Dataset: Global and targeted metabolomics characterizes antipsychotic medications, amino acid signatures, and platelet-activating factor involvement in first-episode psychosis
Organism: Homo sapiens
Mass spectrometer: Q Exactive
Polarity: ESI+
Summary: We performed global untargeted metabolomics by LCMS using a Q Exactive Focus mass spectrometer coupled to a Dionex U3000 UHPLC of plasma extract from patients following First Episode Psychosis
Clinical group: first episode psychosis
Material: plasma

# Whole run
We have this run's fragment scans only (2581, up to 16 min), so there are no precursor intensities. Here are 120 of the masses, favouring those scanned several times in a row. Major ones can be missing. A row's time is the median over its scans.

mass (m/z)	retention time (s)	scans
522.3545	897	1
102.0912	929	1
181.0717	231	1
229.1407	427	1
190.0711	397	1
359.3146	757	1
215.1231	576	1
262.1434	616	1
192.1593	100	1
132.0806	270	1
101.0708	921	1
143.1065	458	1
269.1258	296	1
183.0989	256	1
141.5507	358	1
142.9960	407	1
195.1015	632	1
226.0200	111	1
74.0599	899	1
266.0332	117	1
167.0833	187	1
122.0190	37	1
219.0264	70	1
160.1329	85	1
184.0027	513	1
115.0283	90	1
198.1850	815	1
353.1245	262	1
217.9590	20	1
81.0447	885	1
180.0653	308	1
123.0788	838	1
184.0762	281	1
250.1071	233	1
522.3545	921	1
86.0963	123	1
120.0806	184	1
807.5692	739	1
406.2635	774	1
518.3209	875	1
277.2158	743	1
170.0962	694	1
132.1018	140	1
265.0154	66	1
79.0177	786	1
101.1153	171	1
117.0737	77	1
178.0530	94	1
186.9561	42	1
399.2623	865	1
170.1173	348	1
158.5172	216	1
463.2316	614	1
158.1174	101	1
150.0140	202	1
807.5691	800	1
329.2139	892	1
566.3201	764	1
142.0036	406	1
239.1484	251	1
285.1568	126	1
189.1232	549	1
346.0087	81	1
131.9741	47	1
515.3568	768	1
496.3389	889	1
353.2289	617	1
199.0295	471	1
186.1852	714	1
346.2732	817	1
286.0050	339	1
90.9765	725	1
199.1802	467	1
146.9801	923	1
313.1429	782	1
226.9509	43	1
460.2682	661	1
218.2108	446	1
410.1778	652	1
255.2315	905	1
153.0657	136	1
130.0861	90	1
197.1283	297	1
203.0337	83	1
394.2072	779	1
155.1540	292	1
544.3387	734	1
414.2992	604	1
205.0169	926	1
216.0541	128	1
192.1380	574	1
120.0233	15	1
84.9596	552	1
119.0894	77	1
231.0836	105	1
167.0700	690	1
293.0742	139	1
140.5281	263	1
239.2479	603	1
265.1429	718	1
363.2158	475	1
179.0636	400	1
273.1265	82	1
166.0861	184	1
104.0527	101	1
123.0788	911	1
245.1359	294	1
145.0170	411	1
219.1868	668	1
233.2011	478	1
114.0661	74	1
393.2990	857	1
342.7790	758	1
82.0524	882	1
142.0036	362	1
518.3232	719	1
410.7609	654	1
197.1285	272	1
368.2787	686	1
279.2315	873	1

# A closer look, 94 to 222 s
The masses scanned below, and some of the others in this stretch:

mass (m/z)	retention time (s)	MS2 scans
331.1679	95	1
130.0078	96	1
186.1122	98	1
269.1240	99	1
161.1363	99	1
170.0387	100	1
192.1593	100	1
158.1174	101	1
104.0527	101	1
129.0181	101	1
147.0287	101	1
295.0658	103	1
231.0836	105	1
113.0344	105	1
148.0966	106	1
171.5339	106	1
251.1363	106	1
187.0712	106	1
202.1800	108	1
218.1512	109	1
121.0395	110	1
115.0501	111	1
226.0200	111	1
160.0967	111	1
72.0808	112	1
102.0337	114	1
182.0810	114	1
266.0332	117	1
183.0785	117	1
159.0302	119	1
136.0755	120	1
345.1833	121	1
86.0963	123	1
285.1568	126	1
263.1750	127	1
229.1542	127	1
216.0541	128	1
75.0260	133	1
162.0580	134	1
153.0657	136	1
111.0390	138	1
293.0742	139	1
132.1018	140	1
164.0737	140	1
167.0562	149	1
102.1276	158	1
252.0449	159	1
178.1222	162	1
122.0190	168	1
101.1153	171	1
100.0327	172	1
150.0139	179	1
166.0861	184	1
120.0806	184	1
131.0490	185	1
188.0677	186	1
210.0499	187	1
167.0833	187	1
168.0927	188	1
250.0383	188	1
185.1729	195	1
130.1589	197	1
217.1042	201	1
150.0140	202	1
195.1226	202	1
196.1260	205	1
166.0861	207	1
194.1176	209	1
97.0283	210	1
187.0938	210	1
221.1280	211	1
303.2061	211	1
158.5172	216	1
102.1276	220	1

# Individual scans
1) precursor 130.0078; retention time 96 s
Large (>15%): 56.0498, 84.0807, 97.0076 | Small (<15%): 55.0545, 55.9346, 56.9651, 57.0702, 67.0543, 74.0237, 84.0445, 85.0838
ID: No annotation.

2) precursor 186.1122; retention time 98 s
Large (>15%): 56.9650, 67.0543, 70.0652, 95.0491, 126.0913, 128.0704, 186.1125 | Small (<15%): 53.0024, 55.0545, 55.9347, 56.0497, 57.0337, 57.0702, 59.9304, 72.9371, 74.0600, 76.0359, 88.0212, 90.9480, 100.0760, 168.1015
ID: Neutral losses: C2H4O2 to 126.0913, C3H9NO2 to 95.0491. Likely formula C9H15NO3 ([M+H]+, ion C9H16NO3+). A better scan would help confirm this. (p = 0.73)

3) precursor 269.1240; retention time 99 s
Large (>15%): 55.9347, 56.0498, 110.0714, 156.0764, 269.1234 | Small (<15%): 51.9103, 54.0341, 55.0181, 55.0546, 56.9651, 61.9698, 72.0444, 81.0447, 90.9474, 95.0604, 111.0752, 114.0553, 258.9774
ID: Tentatively N-Acetyl-L-carnosine, CC(=O)NCCC(=O)NC(Cc1cnc[nH]1)C(=O)O (C11H16N4O4, [M+H]+). (p = 0.56).
Chance of each structure for C11H16N4O4 [M+H]+:
0.56 N-Acetyl-L-carnosine, CC(=O)NCCC(=O)NC(Cc1cnc[nH]1)C(=O)O
0.44 none of these

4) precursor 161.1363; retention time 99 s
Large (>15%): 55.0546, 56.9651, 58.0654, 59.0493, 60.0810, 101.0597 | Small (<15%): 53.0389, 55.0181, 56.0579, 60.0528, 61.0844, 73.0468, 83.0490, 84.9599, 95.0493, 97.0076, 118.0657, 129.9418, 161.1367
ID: The ion is C8H18NO2+. What was isolated is the M+1 isotope of that ion. (p = 0.95)

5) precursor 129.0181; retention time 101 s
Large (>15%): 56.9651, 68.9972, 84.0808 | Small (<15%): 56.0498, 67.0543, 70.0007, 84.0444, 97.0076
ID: Neutral losses: C2H4O2 to 68.9972.

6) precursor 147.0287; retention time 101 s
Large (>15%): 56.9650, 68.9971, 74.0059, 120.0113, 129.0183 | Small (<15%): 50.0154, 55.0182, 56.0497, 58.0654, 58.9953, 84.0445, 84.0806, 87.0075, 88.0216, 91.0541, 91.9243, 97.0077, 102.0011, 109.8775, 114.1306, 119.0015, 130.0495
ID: Neutral losses: H2O to 129.0183. Ion formula probably C5H7O5+. Some main peaks are unassigned, so the spectrum may be mixed.

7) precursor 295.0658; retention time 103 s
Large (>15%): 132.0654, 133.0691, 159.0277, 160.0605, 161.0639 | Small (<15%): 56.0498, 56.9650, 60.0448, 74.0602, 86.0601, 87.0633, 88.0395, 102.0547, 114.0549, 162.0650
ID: Ion formula probably C10H8N8NaO2+.

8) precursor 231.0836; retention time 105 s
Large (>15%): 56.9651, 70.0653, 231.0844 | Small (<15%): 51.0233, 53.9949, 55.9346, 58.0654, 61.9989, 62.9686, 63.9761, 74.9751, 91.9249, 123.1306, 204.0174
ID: Low-mass fragments fit 70.0653 C4H8N+, 58.0654 C3H8N+.

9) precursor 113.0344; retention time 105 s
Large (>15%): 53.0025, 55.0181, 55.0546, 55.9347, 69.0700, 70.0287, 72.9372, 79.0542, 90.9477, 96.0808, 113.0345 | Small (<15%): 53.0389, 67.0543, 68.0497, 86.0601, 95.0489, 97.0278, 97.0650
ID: Neutral losses: HNCO to 70.0287. Fragment formulas: 55.0181 C3H3O+, 53.0025 C3HO+. The ion is C4H5N2O2+. Some main peaks are unassigned, so the spectrum may be mixed.

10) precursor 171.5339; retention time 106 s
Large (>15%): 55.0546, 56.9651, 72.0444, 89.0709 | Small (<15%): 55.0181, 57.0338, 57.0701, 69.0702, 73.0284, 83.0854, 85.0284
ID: No annotation.

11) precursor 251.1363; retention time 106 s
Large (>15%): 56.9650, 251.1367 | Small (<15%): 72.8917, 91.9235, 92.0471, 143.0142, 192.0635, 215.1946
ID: Neutral losses: C3H9N to 192.0635. The ion is C11H20N2NaO3+. This ion alone may not settle the call.

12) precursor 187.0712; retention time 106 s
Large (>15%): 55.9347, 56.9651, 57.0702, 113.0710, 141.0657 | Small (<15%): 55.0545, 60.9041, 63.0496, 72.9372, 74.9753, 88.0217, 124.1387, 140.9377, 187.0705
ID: Neutral losses: CH2O2 to 141.0657, C2H2O3 to 113.0710. Likely formula C7H10N2O4 ([M+H]+, ion C7H11N2O4+). Some main peaks are unassigned, so the spectrum may be mixed.

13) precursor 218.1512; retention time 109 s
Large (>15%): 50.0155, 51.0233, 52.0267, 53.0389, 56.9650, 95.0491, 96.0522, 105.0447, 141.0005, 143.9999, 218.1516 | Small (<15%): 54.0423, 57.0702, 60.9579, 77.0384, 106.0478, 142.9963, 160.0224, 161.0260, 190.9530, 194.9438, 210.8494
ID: Ion formula probably C12H21NNaO+. This ion alone may not settle the call. (p = 0.76)

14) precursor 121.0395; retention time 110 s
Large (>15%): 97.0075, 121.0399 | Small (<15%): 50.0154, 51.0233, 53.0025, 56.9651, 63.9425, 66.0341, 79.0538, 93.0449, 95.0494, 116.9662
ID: The ion is C6H5N2O+. This ion alone may not settle the call. Some main peaks are unassigned, so the spectrum may be mixed.

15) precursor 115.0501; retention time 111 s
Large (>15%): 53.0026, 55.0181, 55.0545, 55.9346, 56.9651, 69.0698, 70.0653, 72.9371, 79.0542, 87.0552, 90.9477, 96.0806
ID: Neutral losses: CO to 87.0552. Ion formula probably C4H7N2O2+. The call may need more than this one scan.

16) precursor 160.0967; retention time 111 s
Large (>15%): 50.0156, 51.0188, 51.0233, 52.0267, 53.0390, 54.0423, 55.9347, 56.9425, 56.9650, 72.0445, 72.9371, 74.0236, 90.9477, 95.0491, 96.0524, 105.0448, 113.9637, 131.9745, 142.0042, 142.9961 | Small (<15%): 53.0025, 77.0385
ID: Peaks explained: 95.0491 C6H7O+, 74.0236 C2H4NO2+, 72.0445 C3H6NO+, 53.0390 C4H5+, 53.0025 C3HO+, 51.0233 C4H3+. Likely formula C7H13NO3 ([M+H]+, ion C7H14NO3+). Some main peaks are unassigned, so the spectrum may be mixed.

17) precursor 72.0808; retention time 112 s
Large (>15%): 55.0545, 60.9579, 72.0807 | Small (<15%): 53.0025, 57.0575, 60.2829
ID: Neutral losses: NH3 to 55.0545. The ion is C4H10N+. (p = 1.00)

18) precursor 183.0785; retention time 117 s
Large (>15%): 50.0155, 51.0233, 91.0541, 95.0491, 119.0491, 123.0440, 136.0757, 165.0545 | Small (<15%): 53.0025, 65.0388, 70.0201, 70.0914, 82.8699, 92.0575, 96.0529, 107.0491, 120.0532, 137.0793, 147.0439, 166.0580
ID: Low-mass fragments fit 91.0541 C7H7+, 65.0388 C5H5+, 51.0233 C4H3+.

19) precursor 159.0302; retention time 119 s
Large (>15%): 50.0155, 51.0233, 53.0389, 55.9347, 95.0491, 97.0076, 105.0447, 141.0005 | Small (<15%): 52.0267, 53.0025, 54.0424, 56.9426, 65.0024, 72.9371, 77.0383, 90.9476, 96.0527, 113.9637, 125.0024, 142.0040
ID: The ion is C6H8NO2S+. (p = 0.98) Likely class: Benzene and substituted derivatives. What was isolated is the M+1 isotope of that ion.

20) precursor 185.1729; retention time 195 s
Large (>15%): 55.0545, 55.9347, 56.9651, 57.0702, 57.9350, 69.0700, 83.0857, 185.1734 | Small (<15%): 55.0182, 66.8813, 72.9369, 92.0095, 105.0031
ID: The ion is C11H22NO+. What was isolated is the M+1 isotope of that ion. (p = 0.90)

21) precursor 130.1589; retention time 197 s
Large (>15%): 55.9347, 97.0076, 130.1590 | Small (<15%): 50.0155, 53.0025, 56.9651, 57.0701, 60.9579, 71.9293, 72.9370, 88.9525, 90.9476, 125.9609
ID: Ion formula probably C8H20N+. The call may need more than this one scan. Some main peaks are unassigned, so the spectrum may be mixed.

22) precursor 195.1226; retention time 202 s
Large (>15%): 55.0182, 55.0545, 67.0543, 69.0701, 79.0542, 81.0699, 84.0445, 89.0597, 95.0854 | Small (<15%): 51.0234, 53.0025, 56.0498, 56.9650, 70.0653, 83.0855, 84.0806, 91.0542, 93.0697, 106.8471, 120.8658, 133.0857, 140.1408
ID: Ion formula probably C8H19O5+. (p = 0.75)

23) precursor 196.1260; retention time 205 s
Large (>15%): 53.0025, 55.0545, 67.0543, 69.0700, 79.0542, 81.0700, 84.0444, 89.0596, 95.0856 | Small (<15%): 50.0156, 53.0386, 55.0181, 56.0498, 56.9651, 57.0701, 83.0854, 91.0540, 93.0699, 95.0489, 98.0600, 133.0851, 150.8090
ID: Ion formula probably C8H19O5+. What was isolated is the M+1 isotope of that ion. (p = 0.66)

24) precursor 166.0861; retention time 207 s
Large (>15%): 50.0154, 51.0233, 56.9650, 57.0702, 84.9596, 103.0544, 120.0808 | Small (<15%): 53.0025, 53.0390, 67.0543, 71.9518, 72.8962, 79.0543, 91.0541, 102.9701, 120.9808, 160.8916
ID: Neutral losses: CH2O2 to 120.0808. The ion is C9H12NO2+. (p = 1.00)

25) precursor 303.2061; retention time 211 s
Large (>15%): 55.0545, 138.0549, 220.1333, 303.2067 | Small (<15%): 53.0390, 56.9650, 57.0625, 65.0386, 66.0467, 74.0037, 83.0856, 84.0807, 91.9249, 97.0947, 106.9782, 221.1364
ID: Ion formula probably C18H27N2O2+. (p = 0.85)

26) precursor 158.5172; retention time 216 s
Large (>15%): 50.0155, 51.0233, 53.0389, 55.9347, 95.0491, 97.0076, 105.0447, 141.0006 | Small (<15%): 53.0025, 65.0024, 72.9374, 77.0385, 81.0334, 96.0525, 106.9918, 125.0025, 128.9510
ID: Unknown.

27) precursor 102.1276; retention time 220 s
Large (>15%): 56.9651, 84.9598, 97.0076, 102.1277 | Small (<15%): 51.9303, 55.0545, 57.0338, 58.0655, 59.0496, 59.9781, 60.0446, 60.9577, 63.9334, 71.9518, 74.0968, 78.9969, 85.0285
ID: Assigned ions: 74.0968 C4H12N+, 58.0655 C3H8N+. Ion formula probably C6H16N+. Some main peaks are unassigned, so the spectrum may be mixed.

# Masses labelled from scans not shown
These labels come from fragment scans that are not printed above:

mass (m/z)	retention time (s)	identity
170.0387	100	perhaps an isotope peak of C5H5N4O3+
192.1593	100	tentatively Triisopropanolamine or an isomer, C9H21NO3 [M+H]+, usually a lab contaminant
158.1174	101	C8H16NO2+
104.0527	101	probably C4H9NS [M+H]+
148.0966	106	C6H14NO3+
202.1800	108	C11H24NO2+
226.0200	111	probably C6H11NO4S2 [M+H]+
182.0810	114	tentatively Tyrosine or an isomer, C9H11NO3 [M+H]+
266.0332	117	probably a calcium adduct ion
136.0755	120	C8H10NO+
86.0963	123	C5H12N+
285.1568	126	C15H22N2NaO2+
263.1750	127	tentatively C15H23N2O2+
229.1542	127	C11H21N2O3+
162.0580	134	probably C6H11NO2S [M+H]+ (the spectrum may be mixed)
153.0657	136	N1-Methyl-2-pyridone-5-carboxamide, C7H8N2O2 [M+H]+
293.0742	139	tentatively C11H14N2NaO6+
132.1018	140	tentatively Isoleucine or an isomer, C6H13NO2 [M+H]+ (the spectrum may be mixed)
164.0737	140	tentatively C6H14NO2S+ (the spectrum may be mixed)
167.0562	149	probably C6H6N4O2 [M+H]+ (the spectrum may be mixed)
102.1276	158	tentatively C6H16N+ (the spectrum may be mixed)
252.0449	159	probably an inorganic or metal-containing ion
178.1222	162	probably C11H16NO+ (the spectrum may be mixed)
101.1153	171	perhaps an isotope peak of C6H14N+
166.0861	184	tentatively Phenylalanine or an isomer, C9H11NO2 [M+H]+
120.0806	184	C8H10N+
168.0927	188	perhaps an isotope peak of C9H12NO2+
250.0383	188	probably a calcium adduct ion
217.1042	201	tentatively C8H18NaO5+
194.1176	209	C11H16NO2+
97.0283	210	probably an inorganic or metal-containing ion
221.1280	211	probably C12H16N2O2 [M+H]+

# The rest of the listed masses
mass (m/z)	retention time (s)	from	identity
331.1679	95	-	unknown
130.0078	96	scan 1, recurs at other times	unknown (perhaps background, or a peak's tail)
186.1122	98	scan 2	probably C9H15NO3 [M+H]+
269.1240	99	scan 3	tentatively N-Acetyl-L-carnosine, C11H16N4O4 [M+H]+
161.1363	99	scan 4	perhaps an isotope peak of C8H18NO2+
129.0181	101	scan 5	unknown
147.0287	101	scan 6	tentatively C5H7O5+ (the spectrum may be mixed)
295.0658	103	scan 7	tentatively C10H8N8NaO2+
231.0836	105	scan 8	unknown
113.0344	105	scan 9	probably C4H5N2O2+ (the spectrum may be mixed)
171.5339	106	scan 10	unknown
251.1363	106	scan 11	probably C11H20N2NaO3+
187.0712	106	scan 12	probably C7H10N2O4 [M+H]+ (the spectrum may be mixed)
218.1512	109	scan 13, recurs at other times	tentatively C12H21NNaO+ (perhaps background, or a peak's tail)
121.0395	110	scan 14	probably C6H5N2O+ (the spectrum may be mixed)
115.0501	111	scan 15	tentatively C4H7N2O2+
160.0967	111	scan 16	probably C7H13NO3 [M+H]+ (the spectrum may be mixed)
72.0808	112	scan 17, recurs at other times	C4H10N+ (perhaps background, or a peak's tail)
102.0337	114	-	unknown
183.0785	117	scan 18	unknown
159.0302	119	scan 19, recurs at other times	perhaps an isotope peak of C6H8NO2S+ (perhaps background, or a peak's tail)
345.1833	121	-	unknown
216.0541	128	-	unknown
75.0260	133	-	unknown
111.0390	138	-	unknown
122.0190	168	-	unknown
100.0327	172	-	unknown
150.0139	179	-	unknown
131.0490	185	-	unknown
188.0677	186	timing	probably [M+Na]+ of the molecule that gives 166.0861 (tentatively Phenylalanine or an isomer)
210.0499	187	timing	probably [M+2Na-H]+ of the molecule that gives 166.0861 (tentatively Phenylalanine or an isomer)
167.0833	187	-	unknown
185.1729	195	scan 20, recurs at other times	perhaps an isotope peak of C11H22NO+ (perhaps background, or a peak's tail)
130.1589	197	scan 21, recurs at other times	tentatively C8H20N+ (the spectrum may be mixed) (perhaps background, or a peak's tail)
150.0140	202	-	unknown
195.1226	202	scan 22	tentatively C8H19O5+
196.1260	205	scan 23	perhaps an isotope peak of C8H19O5+
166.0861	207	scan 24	C9H12NO2+
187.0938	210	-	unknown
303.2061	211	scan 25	tentatively C18H27N2O2+
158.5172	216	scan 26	unknown
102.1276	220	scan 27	tentatively C6H16N+ (the spectrum may be mixed)

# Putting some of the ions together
- At 184 s, 3 masses probably come from one molecule, tentatively Phenylalanine or an isomer (C9H11NO2): 166.0861 [M+H]+, 188.0677 [M+Na]+ and 210.0499 [M+2Na-H]+.